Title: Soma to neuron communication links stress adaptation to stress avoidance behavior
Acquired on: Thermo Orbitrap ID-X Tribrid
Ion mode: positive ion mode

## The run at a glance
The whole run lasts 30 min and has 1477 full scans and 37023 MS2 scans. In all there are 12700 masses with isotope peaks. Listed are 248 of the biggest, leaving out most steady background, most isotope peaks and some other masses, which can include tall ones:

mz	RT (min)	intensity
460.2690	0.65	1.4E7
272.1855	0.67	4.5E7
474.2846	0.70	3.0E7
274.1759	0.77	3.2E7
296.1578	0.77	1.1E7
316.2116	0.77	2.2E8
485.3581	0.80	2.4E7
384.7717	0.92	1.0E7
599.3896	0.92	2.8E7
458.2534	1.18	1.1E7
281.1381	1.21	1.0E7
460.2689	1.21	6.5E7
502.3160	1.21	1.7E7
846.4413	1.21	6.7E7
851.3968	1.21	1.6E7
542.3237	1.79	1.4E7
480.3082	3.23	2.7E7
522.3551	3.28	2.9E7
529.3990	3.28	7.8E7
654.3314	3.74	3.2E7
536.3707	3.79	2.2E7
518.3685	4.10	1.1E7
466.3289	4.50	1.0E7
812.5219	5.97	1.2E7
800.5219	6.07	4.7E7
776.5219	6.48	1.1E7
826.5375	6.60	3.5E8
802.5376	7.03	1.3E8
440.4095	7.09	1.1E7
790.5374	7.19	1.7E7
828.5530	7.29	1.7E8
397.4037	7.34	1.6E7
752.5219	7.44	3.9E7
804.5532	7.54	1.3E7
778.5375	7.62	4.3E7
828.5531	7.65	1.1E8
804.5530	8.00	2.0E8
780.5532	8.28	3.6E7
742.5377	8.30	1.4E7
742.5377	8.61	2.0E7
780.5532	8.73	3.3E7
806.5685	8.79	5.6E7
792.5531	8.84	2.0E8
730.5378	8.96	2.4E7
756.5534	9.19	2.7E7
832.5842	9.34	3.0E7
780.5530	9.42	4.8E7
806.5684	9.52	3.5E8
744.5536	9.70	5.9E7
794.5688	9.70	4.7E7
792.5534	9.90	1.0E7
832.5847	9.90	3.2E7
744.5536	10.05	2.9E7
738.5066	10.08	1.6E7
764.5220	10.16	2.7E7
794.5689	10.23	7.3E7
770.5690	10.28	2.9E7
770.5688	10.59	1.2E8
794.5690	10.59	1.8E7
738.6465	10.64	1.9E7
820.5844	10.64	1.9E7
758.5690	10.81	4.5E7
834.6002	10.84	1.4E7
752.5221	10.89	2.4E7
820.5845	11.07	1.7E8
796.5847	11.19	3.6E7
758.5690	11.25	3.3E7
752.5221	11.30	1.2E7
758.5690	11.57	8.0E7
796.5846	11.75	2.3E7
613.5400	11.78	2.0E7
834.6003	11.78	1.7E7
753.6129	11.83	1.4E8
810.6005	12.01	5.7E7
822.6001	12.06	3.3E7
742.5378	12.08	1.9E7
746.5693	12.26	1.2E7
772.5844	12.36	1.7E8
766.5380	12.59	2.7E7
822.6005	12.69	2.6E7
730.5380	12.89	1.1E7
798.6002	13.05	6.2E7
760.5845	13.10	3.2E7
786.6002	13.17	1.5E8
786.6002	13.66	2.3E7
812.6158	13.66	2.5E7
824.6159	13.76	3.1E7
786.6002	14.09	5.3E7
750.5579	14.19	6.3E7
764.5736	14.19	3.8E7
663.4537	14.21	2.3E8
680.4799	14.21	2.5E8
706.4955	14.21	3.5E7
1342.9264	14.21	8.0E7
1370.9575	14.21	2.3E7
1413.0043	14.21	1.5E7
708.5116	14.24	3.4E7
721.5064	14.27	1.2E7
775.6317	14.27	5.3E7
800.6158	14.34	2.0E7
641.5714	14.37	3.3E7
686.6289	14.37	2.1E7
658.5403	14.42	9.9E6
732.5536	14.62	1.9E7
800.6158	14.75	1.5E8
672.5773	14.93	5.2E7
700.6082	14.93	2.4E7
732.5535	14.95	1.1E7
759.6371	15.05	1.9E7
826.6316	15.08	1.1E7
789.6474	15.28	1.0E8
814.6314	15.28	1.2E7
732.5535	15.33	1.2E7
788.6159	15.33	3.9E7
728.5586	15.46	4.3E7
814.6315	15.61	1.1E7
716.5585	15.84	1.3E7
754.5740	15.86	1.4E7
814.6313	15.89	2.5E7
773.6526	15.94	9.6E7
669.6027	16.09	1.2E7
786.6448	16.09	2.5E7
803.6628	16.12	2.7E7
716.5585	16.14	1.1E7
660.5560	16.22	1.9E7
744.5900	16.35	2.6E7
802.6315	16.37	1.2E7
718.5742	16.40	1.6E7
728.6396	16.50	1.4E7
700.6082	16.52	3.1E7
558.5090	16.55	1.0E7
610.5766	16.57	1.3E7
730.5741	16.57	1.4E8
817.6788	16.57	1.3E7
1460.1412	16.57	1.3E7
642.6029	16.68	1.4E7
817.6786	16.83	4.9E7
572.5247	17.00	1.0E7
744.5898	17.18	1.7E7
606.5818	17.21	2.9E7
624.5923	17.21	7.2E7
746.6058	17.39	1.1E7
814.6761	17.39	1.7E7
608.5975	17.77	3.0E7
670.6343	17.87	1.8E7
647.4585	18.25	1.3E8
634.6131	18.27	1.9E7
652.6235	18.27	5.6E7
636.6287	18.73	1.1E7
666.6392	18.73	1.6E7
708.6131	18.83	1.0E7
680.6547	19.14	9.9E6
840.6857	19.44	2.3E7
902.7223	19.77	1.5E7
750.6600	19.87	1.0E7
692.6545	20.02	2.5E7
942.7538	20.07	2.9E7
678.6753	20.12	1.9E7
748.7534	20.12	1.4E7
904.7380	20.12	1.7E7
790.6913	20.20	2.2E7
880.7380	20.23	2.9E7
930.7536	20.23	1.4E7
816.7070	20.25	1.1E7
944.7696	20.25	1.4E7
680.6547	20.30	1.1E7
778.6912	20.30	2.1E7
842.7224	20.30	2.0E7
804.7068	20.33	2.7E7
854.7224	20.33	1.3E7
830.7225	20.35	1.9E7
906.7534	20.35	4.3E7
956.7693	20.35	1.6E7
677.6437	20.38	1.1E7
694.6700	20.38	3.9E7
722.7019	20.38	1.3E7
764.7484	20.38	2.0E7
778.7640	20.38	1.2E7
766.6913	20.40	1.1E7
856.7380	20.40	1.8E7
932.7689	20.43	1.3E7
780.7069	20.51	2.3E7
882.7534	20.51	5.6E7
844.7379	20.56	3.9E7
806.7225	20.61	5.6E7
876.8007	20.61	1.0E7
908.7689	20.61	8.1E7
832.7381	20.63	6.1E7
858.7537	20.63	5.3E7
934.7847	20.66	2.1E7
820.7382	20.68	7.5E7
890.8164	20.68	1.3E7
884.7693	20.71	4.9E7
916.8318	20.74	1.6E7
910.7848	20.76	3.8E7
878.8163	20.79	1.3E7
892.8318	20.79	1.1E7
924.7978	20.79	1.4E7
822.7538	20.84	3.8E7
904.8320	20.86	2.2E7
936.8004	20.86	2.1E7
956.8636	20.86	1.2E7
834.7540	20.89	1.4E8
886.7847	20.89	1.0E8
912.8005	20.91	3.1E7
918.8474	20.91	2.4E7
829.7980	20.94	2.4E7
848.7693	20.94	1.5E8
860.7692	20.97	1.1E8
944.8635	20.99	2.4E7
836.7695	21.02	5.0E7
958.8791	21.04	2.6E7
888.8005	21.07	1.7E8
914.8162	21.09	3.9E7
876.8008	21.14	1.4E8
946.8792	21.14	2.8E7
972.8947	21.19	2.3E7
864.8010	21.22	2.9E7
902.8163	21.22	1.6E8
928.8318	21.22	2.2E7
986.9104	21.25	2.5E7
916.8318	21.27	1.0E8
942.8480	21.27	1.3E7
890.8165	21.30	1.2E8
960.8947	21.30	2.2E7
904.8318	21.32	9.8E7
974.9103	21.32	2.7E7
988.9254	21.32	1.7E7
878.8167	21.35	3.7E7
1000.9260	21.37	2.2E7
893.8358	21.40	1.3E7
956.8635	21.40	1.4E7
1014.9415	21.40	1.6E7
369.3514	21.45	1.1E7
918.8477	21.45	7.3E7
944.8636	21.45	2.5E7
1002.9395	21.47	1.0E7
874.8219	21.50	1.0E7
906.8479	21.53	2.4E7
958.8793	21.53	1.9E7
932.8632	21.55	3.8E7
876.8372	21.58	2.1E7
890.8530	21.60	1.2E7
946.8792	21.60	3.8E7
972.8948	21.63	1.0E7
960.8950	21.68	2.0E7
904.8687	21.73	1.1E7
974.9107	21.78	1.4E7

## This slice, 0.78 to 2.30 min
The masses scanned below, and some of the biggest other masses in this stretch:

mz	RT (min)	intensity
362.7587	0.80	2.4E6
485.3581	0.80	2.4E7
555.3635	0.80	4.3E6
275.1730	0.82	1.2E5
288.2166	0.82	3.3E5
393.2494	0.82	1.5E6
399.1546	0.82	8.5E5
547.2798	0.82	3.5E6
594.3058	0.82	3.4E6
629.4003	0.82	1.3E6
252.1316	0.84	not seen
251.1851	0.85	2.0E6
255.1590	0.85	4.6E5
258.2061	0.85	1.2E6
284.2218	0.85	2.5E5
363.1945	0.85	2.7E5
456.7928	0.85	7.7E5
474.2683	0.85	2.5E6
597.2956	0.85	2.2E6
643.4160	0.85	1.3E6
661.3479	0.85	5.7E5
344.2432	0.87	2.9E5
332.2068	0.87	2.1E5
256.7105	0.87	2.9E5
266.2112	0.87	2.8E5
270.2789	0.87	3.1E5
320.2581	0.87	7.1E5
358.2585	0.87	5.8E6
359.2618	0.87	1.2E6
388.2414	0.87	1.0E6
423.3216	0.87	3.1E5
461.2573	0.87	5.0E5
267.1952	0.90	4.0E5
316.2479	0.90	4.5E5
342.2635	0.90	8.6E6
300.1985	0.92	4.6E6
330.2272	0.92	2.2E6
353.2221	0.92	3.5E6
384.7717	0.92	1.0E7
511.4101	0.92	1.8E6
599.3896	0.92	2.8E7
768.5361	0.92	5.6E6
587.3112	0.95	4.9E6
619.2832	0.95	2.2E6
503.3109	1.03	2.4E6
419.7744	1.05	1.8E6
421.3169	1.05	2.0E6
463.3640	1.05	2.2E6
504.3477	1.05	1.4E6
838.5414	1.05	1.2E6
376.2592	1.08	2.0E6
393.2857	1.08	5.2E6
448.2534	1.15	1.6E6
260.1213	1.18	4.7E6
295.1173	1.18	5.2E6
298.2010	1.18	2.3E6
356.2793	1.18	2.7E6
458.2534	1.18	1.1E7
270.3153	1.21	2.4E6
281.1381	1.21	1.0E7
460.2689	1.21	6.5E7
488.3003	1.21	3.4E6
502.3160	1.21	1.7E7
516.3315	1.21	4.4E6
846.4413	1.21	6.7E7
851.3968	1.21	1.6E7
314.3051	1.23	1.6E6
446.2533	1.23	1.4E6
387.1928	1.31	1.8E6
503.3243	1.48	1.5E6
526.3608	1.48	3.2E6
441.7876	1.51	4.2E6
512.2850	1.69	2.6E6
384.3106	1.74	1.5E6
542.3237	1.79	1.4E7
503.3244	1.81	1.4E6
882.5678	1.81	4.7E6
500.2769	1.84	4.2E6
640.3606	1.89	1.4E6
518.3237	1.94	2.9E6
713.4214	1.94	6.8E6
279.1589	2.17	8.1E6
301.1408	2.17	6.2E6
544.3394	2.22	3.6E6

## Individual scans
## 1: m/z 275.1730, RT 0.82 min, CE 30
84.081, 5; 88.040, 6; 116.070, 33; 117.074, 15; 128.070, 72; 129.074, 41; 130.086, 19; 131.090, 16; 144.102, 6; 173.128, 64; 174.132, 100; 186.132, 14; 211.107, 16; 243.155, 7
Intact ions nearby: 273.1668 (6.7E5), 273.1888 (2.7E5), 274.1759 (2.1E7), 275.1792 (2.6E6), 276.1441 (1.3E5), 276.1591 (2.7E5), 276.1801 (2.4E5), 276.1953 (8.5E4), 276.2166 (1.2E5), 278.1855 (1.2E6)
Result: Fragments with one fitting formula: 173.128 C8H17N2O2+, 144.102 C7H14NO2+, 130.086 C6H12NO2+, 128.070 C6H10NO2+, 116.070 C5H10NO2+, 88.040 C3H6NO2+. Formula: undetermined. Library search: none. The spectrum may be mixed.

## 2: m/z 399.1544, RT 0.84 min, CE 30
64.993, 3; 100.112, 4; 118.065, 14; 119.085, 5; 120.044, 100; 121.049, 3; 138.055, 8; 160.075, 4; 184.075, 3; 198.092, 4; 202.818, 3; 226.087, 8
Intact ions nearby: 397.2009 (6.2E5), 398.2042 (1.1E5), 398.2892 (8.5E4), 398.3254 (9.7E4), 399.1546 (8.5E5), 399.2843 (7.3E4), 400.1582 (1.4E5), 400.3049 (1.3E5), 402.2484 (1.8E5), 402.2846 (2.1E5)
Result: [M+H]+ of C21H22N2O6; best candidate, uncertain: Nc1ccccc1C(=O)OCC1OC(n2ccc3ccccc32)C(O)C(O)C1O.
Ranked candidates for C21H22N2O6 [M+H]+: Nc1ccccc1C(=O)OCC1OC(n2ccc3ccccc32)C(O)C(O)C1O 66%; other 34%
Peaks: 118.065 C8H8N+; 119.085 C9H11+; 120.044 C7H6NO+; 138.055 C7H8NO2+; 160.075 C10H10NO+; 226.087 C14H12NO2+ (loss of C7H11NO4)

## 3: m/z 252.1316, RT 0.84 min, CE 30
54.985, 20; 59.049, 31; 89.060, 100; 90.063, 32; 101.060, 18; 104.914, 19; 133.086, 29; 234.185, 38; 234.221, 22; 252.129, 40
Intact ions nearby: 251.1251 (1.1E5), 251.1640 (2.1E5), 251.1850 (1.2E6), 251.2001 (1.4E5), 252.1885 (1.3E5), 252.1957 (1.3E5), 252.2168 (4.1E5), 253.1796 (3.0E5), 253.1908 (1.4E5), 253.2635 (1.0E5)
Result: Fragments with one fitting formula: 133.086 C6H13O3+, 89.060 C4H9O2+, 59.049 C3H7O+. Often a marker: 133.086 (polyethylene glycol unit), 89.060 (polyethylene glycol unit); isomers are possible. Formula: undetermined. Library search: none.

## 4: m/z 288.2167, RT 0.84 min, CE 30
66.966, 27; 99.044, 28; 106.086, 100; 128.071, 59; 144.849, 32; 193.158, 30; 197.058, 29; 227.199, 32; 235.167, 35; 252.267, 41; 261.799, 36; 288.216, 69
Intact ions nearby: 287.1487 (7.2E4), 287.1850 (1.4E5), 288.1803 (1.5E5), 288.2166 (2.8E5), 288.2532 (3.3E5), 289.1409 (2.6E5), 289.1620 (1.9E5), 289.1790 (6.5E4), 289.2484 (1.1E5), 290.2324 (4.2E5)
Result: The ion is C15H30NO4+. A better scan would help confirm this. The spectrum may be mixed.

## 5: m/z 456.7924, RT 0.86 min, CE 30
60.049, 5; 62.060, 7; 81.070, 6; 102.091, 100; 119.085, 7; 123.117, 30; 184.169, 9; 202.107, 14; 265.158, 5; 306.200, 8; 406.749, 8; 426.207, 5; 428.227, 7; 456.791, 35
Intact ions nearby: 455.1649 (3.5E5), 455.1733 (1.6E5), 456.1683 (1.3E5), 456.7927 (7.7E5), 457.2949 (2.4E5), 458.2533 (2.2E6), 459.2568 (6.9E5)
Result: Fragments with one fitting formula: 123.117 C9H15+, 119.085 C9H11+, 102.091 C5H12NO+, 81.070 C6H9+, 62.060 C2H8NO+. Formula: undetermined. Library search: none.

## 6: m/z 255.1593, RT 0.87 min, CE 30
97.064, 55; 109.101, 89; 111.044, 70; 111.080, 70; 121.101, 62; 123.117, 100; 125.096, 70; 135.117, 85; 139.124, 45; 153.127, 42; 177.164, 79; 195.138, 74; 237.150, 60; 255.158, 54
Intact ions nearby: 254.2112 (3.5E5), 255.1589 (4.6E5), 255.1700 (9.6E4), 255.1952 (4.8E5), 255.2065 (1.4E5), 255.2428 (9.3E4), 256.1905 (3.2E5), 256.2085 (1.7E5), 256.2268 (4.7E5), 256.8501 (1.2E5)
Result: C14H23O4+; most likely C14H22O4 as [M+H]+. No structure assigned. The spectrum may be mixed.
Peaks: 97.064 C6H9O+ (loss of C8H14O3); 109.101 C8H13+ (loss of C6H10O4); 111.044 C6H7O2+ (loss of C8H16O2); 111.080 C7H11O+ (loss of C7H12O3); 121.101 C9H13+ (loss of C5H10O4); 123.117 C9H15+ (loss of C5H8O4); 125.096 C8H13O+ (loss of C6H10O3); 135.117 C10H15+ (loss of C4H8O4); 153.127 C10H17O+ (loss of C4H6O3); 177.164 C13H21+ (loss of CH2O4); 195.138 C12H19O2+ (loss of C2H4O2); 255.158 precursor

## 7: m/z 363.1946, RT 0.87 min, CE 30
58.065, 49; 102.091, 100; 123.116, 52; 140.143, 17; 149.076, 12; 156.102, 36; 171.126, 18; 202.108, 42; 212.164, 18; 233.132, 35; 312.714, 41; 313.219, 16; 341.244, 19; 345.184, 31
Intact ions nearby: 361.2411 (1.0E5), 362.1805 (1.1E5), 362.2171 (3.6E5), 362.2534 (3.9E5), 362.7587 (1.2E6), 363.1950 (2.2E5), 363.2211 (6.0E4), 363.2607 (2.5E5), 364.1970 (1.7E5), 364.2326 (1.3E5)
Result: Losses from the precursor: H2O to 345.184. Fragments with one fitting formula: 140.143 C9H18N+, 123.116 C9H15+, 102.091 C5H12NO+, 58.065 C3H8N+. Formula: undetermined. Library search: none. The spectrum may be mixed.

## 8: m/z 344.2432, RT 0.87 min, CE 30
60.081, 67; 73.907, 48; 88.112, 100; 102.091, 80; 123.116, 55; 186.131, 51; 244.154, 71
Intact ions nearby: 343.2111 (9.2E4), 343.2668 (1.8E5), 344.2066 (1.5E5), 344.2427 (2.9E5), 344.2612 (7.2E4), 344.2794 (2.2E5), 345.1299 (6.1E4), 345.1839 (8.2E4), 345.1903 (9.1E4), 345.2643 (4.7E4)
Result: Tentative composition C18H34NO5+. A better scan would help confirm this. The spectrum may be mixed.
Peaks: 60.081 C3H10N+; 88.112 C5H14N+; 102.091 C5H12NO+; 123.116 C9H15+; 244.154 C12H22NO4+ (loss of C6H12O)

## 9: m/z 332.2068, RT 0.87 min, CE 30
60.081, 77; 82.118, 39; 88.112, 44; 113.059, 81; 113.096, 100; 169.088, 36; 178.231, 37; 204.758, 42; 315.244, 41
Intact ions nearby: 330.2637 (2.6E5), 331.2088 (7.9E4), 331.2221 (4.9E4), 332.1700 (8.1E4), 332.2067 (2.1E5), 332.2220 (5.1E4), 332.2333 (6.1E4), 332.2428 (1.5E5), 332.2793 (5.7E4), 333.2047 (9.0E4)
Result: Tentative composition C16H30NO6+. Another ion of the same compound would help confirm this. The spectrum may be mixed.
Peaks: 60.081 C3H10N+; 88.112 C5H14N+; 113.059 C6H9O2+; 113.096 C7H13O+; 169.088 C12H11N+•

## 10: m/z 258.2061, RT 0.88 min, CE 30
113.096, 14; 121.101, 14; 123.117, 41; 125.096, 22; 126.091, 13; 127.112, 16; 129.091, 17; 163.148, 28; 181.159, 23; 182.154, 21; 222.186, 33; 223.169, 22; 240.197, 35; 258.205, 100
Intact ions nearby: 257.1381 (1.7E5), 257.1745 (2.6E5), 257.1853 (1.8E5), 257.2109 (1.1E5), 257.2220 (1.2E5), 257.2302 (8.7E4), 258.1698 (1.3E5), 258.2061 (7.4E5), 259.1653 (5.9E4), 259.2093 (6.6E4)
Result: Tentative composition C14H28NO3+.
Peaks: 113.096 C7H13O+ (loss of C7H15NO2); 121.101 C9H13+; 123.117 C9H15+ (loss of C5H13NO3); 125.096 C8H13O+ (loss of C6H15NO2); 126.091 C7H12NO+ (loss of C7H16O2); 127.112 C8H15O+ (loss of C6H13NO2); 129.091 C7H13O2+ (loss of C7H15NO); 163.148 C12H19+; 181.159 C12H21O+ (loss of C2H7NO2); 182.154 C11H20NO+ (loss of C3H8O2); 222.186 C14H24NO+ (loss of 2 H2O); 223.169 C14H23O2+ (loss of H2O + NH3); 258.205 precursor

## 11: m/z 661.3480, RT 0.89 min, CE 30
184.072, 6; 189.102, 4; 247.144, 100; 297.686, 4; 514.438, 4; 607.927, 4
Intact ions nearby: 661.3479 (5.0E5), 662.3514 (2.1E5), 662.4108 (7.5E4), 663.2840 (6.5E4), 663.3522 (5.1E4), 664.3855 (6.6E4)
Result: Formula candidates: C38H49N2O8+, score 0.23. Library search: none.

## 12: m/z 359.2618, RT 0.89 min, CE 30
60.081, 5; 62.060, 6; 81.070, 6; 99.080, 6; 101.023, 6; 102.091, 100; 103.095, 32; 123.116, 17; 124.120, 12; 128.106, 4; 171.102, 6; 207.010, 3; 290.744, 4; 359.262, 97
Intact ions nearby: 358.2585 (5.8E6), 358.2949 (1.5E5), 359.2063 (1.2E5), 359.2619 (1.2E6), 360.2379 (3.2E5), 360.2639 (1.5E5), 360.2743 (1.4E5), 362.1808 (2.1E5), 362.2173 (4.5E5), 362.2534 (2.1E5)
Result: Tentative composition C19H36NO5+. The selected precursor is its M+1 isotope peak.

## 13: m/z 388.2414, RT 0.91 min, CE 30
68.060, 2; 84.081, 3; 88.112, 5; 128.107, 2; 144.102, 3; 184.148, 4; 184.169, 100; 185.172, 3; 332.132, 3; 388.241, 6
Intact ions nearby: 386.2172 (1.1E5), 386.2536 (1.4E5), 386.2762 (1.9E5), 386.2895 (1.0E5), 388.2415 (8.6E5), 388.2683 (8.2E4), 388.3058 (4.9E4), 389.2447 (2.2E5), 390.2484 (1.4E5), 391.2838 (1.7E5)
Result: Fragments with one fitting formula: 88.112 C5H14N+. Formula candidates: C22H34N3OS+, score 0.44. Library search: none.

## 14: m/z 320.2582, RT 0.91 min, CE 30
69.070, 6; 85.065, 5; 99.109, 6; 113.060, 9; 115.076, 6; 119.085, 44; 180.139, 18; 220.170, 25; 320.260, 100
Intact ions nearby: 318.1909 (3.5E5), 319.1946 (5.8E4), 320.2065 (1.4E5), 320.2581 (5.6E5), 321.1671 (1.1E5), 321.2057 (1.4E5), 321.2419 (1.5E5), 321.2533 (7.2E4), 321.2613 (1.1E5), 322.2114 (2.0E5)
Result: C20H34NO2+; most likely C20H33NO2 as [M+H]+. No structure assigned.
Peaks: 69.070 C5H9+; 85.065 C5H9O+; 113.060 C6H9O2+; 115.076 C6H11O2+; 119.085 C9H11+; 180.139 C11H18NO+ (loss of C9H16O); 220.170 C14H22NO+ (loss of C6H12O); 320.260 precursor

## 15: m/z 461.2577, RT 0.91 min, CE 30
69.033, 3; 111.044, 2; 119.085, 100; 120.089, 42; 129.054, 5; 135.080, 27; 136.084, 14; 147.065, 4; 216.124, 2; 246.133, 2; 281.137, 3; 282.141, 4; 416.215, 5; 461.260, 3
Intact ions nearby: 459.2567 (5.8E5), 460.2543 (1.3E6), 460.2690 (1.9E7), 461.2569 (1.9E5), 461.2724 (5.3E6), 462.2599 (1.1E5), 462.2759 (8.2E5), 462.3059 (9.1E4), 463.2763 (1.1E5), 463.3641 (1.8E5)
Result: Fragments with one fitting formula: 135.080 C9H11O+, 129.054 C6H9O3+, 119.085 C9H11+. Formula: undetermined. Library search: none. The spectrum may be mixed.

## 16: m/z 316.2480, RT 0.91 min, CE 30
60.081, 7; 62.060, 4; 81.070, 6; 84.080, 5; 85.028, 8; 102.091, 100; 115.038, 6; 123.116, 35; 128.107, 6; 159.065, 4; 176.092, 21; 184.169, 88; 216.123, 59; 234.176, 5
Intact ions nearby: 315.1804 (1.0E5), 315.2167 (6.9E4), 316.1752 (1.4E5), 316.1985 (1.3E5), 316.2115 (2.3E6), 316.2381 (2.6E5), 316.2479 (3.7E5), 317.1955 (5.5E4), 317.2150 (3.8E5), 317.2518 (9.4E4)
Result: Tentative composition C17H34NO4+. The spectrum may be mixed.
Peaks: 60.081 C3H10N+; 81.070 C6H9+; 84.080 C5H10N+; 85.028 C4H5O2+; 102.091 C5H12NO+; 115.038 C5H7O3+; 123.116 C9H15+ (loss of C8H19NO4); 128.107 C7H14NO+ (loss of C10H20O3); 159.065 C7H11O4+ (loss of C10H23N); 176.092 C7H14NO4+ (loss of C10H20); 184.169 C11H22NO+ (loss of C6H12O3); 216.123 C10H18NO4+ (loss of C7H16)

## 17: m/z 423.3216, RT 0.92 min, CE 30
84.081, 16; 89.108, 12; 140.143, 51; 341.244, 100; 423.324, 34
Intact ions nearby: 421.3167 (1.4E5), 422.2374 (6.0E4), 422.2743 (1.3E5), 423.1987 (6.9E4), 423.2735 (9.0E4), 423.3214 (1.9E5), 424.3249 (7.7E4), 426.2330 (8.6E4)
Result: Tentative composition C24H43N2O4+.

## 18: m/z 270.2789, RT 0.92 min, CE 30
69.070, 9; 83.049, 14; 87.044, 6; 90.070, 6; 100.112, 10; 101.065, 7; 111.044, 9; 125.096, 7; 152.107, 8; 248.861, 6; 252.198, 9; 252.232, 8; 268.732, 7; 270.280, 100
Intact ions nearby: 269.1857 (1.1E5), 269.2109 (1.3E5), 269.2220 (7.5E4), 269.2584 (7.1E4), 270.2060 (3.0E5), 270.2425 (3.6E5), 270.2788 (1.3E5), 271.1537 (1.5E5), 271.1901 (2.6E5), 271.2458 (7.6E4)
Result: Tentative composition C17H36NO+. A better scan would help confirm this. The spectrum may be mixed.

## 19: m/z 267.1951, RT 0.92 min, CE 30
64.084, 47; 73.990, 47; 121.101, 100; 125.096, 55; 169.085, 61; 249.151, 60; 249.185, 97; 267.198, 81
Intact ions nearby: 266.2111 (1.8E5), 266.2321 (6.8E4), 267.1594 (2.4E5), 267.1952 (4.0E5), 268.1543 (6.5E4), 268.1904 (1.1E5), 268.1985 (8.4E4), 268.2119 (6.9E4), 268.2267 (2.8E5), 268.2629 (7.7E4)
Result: Tentative composition C16H27O3+.
Peaks: 121.101 C9H13+ (loss of C7H14O3); 125.096 C8H13O+ (loss of C8H14O2); 169.085 C9H13O3+ (loss of C7H14); 249.185 C16H25O2+ (loss of H2O)

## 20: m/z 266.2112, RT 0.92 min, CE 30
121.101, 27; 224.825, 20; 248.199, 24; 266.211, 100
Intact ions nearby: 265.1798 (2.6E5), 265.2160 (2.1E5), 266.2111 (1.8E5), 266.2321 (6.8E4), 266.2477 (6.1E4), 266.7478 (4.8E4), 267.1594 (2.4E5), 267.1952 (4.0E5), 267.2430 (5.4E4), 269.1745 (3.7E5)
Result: The ion is C16H28NO2+.
Peaks: 121.101 C9H13+ (loss of C7H15NO2); 248.199 C16H26NO+ (loss of H2O); 266.211 precursor

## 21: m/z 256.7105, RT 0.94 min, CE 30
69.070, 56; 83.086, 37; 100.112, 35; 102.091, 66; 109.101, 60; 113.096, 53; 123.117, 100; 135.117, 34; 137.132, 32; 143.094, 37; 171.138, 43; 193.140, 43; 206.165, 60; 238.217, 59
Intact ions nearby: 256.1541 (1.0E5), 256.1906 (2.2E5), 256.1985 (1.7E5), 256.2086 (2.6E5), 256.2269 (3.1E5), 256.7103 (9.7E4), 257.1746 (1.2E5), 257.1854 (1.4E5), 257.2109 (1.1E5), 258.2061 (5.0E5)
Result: Formula: undetermined. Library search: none. The spectrum may be mixed.

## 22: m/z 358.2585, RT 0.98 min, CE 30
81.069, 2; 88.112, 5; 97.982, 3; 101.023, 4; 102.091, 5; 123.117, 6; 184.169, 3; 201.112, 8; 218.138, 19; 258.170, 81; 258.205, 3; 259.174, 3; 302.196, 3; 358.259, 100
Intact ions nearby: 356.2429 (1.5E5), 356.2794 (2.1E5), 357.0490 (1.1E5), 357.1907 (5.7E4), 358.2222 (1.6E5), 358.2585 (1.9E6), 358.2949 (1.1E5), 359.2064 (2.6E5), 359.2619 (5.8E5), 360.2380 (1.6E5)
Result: C19H36NO5+; most likely C19H35NO5 as [M+H]+. No structure assigned. Class: Fatty Acyls.
Ranked candidates for C19H35NO5 [M+H]+: CCC(CC)(C(=O)OC)C(=O)OCCN1C(C)(C)CC(O)CC1(C)C 16%; CCCCOC(=O)CCC(=O)OCCN1C(C)(C)CC(O)CC1(C)C (in silico) 13%; other 71%
Peaks: 88.112 C5H14N+; 101.023 C4H5O3+; 102.091 C5H12NO+; 123.117 C9H15+; 201.112 C10H17O4+ (loss of C9H19NO); 218.138 C10H20NO4+ (loss of C9H16O); 258.170 C13H24NO4+ (loss of C6H12O); 358.259 precursor

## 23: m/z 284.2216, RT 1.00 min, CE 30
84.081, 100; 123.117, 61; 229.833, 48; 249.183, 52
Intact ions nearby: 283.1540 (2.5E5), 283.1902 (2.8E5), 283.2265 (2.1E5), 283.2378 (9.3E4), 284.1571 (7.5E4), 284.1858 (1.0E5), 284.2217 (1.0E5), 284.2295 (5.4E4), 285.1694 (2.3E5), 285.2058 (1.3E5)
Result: Tentative composition C16H30NO3+. The spectrum may be mixed.
Peaks: 84.081 C5H10N+; 123.117 C9H15+ (loss of C7H15NO3)

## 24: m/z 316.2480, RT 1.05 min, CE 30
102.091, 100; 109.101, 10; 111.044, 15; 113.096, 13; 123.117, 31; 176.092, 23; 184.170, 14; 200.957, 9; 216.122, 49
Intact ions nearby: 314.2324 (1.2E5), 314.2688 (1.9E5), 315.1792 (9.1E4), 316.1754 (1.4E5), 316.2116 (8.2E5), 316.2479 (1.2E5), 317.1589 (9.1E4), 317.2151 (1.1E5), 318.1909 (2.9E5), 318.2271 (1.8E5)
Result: Tentative composition C17H34NO4+. The spectrum may be mixed.
Peaks: 102.091 C5H12NO+; 109.101 C8H13+; 111.044 C6H7O2+; 113.096 C7H13O+; 123.117 C9H15+ (loss of C8H19NO4); 176.092 C7H14NO4+ (loss of C10H20); 216.122 C10H18NO4+ (loss of C7H16)

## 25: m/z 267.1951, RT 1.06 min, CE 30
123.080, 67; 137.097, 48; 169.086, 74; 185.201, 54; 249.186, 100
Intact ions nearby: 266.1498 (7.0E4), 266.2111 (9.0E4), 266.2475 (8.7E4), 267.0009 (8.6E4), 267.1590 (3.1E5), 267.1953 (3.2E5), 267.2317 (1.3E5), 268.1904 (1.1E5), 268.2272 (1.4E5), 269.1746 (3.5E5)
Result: Tentative composition C16H27O3+. A better scan would help confirm this. The spectrum may be mixed.

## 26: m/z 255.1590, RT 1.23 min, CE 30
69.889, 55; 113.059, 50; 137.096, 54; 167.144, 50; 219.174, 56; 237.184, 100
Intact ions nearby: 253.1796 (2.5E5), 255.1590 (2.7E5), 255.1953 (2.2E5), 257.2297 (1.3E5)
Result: Tentative composition C14H23O4+. A better scan would help confirm this. Much of the strong signal is not assigned to this ion.

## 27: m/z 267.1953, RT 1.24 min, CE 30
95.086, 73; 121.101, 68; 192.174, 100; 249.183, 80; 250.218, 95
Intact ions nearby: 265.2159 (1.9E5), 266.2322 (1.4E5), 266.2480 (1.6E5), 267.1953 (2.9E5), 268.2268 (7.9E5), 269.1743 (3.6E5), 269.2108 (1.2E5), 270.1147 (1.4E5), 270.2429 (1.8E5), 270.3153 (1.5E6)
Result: Tentative composition C16H27O3+. A better scan would help confirm this.
Ranked candidates for C16H26O3 [M+H]+: COC(=O)C=C(C)CCC=C(C)CCC1OC1(C)C 29%; other 71%
Peaks: 95.086 C7H11+ (loss of C9H16O3); 121.101 C9H13+ (loss of C7H14O3); 249.183 C16H25O2+ (loss of H2O)

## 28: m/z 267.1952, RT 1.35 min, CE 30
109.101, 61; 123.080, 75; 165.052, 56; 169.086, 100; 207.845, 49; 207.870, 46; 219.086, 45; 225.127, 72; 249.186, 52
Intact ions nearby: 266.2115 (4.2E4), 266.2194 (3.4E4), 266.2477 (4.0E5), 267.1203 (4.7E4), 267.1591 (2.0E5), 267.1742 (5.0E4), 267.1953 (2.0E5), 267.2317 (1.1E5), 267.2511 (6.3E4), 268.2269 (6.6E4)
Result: The ion is C16H27O3+. A better scan would help confirm this. The spectrum may be mixed.

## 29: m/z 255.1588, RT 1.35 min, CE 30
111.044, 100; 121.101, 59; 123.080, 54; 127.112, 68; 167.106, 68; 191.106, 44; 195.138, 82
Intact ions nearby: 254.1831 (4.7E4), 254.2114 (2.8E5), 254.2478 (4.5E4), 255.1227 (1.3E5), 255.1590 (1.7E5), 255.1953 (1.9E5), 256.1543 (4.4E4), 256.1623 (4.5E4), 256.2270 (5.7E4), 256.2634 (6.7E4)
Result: Tentative composition C14H23O4+. The spectrum may be mixed.
Peaks: 111.044 C6H7O2+ (loss of C8H16O2); 121.101 C9H13+ (loss of C5H10O4); 123.080 C8H11O+ (loss of C6H12O3); 127.112 C8H15O+ (loss of C6H8O3); 167.106 C10H15O2+ (loss of C4H8O2); 191.106 C12H15O2+; 195.138 C12H19O2+ (loss of C2H4O2)

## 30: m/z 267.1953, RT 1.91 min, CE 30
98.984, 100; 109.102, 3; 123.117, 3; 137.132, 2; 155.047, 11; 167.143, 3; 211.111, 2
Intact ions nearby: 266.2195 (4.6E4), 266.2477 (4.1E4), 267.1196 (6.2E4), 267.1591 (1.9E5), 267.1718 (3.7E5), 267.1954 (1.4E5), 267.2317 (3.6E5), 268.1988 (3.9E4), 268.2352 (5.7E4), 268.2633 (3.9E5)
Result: The ion is C16H27O3+. A better scan would help confirm this. Much of the strong signal is not assigned to this ion. The spectrum may be mixed.

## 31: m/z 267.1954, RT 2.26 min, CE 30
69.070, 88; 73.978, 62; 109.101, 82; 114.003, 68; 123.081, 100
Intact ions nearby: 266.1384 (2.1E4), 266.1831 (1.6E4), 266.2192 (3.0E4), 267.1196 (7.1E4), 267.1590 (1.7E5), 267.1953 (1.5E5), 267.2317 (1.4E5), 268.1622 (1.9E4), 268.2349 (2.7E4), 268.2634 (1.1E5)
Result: The ion is C16H27O3+.
Ranked candidates for C16H26O3 [M+H]+: methyl 2-[3-ethyl-5-(2-methylhexyl)furan-2-yl]acetate, CCCCC(C)Cc1cc(CC)c(CC(=O)OC)o1 26%; ethyl (6E)-7,11-dimethyl-3-oxododeca-6,10-dienoate, CCOC(=O)CC(=O)CCC=C(C)CCC=C(C)C 5%; CCC1(CC)OCC(CC=C2CCCCCC2=O)O1 5%; other 64%
Peaks: 69.070 C5H9+ (loss of C11H18O3); 109.101 C8H13+ (loss of C8H14O3); 123.081 C8H11O+ (loss of C8H16O2)

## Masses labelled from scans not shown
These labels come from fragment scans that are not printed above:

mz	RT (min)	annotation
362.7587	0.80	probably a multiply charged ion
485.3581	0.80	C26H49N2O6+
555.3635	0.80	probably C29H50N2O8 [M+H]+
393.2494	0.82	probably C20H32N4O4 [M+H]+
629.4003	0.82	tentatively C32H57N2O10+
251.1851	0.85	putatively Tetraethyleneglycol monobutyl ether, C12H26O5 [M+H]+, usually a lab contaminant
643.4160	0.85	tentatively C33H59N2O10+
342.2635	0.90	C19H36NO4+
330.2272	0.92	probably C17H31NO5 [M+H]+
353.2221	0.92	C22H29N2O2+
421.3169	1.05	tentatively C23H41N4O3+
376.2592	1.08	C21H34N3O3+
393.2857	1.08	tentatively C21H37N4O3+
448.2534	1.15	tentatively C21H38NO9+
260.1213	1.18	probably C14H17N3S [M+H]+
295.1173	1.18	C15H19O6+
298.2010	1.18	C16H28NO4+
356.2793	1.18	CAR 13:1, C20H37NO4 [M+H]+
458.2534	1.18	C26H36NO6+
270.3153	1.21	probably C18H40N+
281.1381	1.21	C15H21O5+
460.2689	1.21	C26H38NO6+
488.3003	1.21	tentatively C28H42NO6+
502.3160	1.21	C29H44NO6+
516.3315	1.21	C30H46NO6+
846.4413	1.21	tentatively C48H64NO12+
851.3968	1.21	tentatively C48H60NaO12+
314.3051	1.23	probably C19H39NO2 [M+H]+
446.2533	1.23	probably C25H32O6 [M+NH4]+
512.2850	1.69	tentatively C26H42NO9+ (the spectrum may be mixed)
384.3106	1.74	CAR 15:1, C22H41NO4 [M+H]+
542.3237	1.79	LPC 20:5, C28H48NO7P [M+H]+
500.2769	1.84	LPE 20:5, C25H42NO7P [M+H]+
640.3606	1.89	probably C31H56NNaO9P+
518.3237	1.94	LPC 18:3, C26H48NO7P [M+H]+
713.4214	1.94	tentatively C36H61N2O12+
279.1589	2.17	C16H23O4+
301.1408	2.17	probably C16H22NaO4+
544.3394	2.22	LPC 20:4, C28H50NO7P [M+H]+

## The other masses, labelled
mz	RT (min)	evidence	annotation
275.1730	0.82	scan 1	unknown
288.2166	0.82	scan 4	probably C15H30NO4+ (the spectrum may be mixed)
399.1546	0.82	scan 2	tentatively Nc1ccccc1C(=O)OCC1OC(n2ccc3ccccc32)C(O)C(O)C1O, C21H22N2O6 [M+H]+
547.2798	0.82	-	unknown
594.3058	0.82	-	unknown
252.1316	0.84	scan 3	unknown
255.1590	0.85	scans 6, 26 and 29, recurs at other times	probably C14H22O4 [M+H]+ (the spectrum may be mixed) (perhaps background, or a peak's tail)
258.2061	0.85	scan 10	tentatively C14H28NO3+
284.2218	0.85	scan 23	tentatively C16H30NO3+ (the spectrum may be mixed)
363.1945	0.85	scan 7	unknown
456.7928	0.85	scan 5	unknown
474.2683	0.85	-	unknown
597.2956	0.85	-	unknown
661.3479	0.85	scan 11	unknown
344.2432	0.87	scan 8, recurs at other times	tentatively C18H34NO5+ (the spectrum may be mixed) (perhaps background, or a peak's tail)
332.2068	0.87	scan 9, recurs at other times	tentatively C16H30NO6+ (the spectrum may be mixed) (perhaps background, or a peak's tail)
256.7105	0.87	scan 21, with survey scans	probably an isotope peak of 256.2086
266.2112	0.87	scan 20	C16H28NO2+
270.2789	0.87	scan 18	tentatively C17H36NO+ (the spectrum may be mixed)
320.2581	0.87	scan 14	probably C20H33NO2 [M+H]+
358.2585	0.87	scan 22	probably C19H35NO5 [M+H]+
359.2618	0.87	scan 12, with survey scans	probably an isotope peak of 358.2585
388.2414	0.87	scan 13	unknown
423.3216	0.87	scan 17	tentatively C24H43N2O4+
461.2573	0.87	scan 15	unknown
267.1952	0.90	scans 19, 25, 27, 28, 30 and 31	tentatively C16H27O3+
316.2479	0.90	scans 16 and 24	tentatively C17H34NO4+ (the spectrum may be mixed)
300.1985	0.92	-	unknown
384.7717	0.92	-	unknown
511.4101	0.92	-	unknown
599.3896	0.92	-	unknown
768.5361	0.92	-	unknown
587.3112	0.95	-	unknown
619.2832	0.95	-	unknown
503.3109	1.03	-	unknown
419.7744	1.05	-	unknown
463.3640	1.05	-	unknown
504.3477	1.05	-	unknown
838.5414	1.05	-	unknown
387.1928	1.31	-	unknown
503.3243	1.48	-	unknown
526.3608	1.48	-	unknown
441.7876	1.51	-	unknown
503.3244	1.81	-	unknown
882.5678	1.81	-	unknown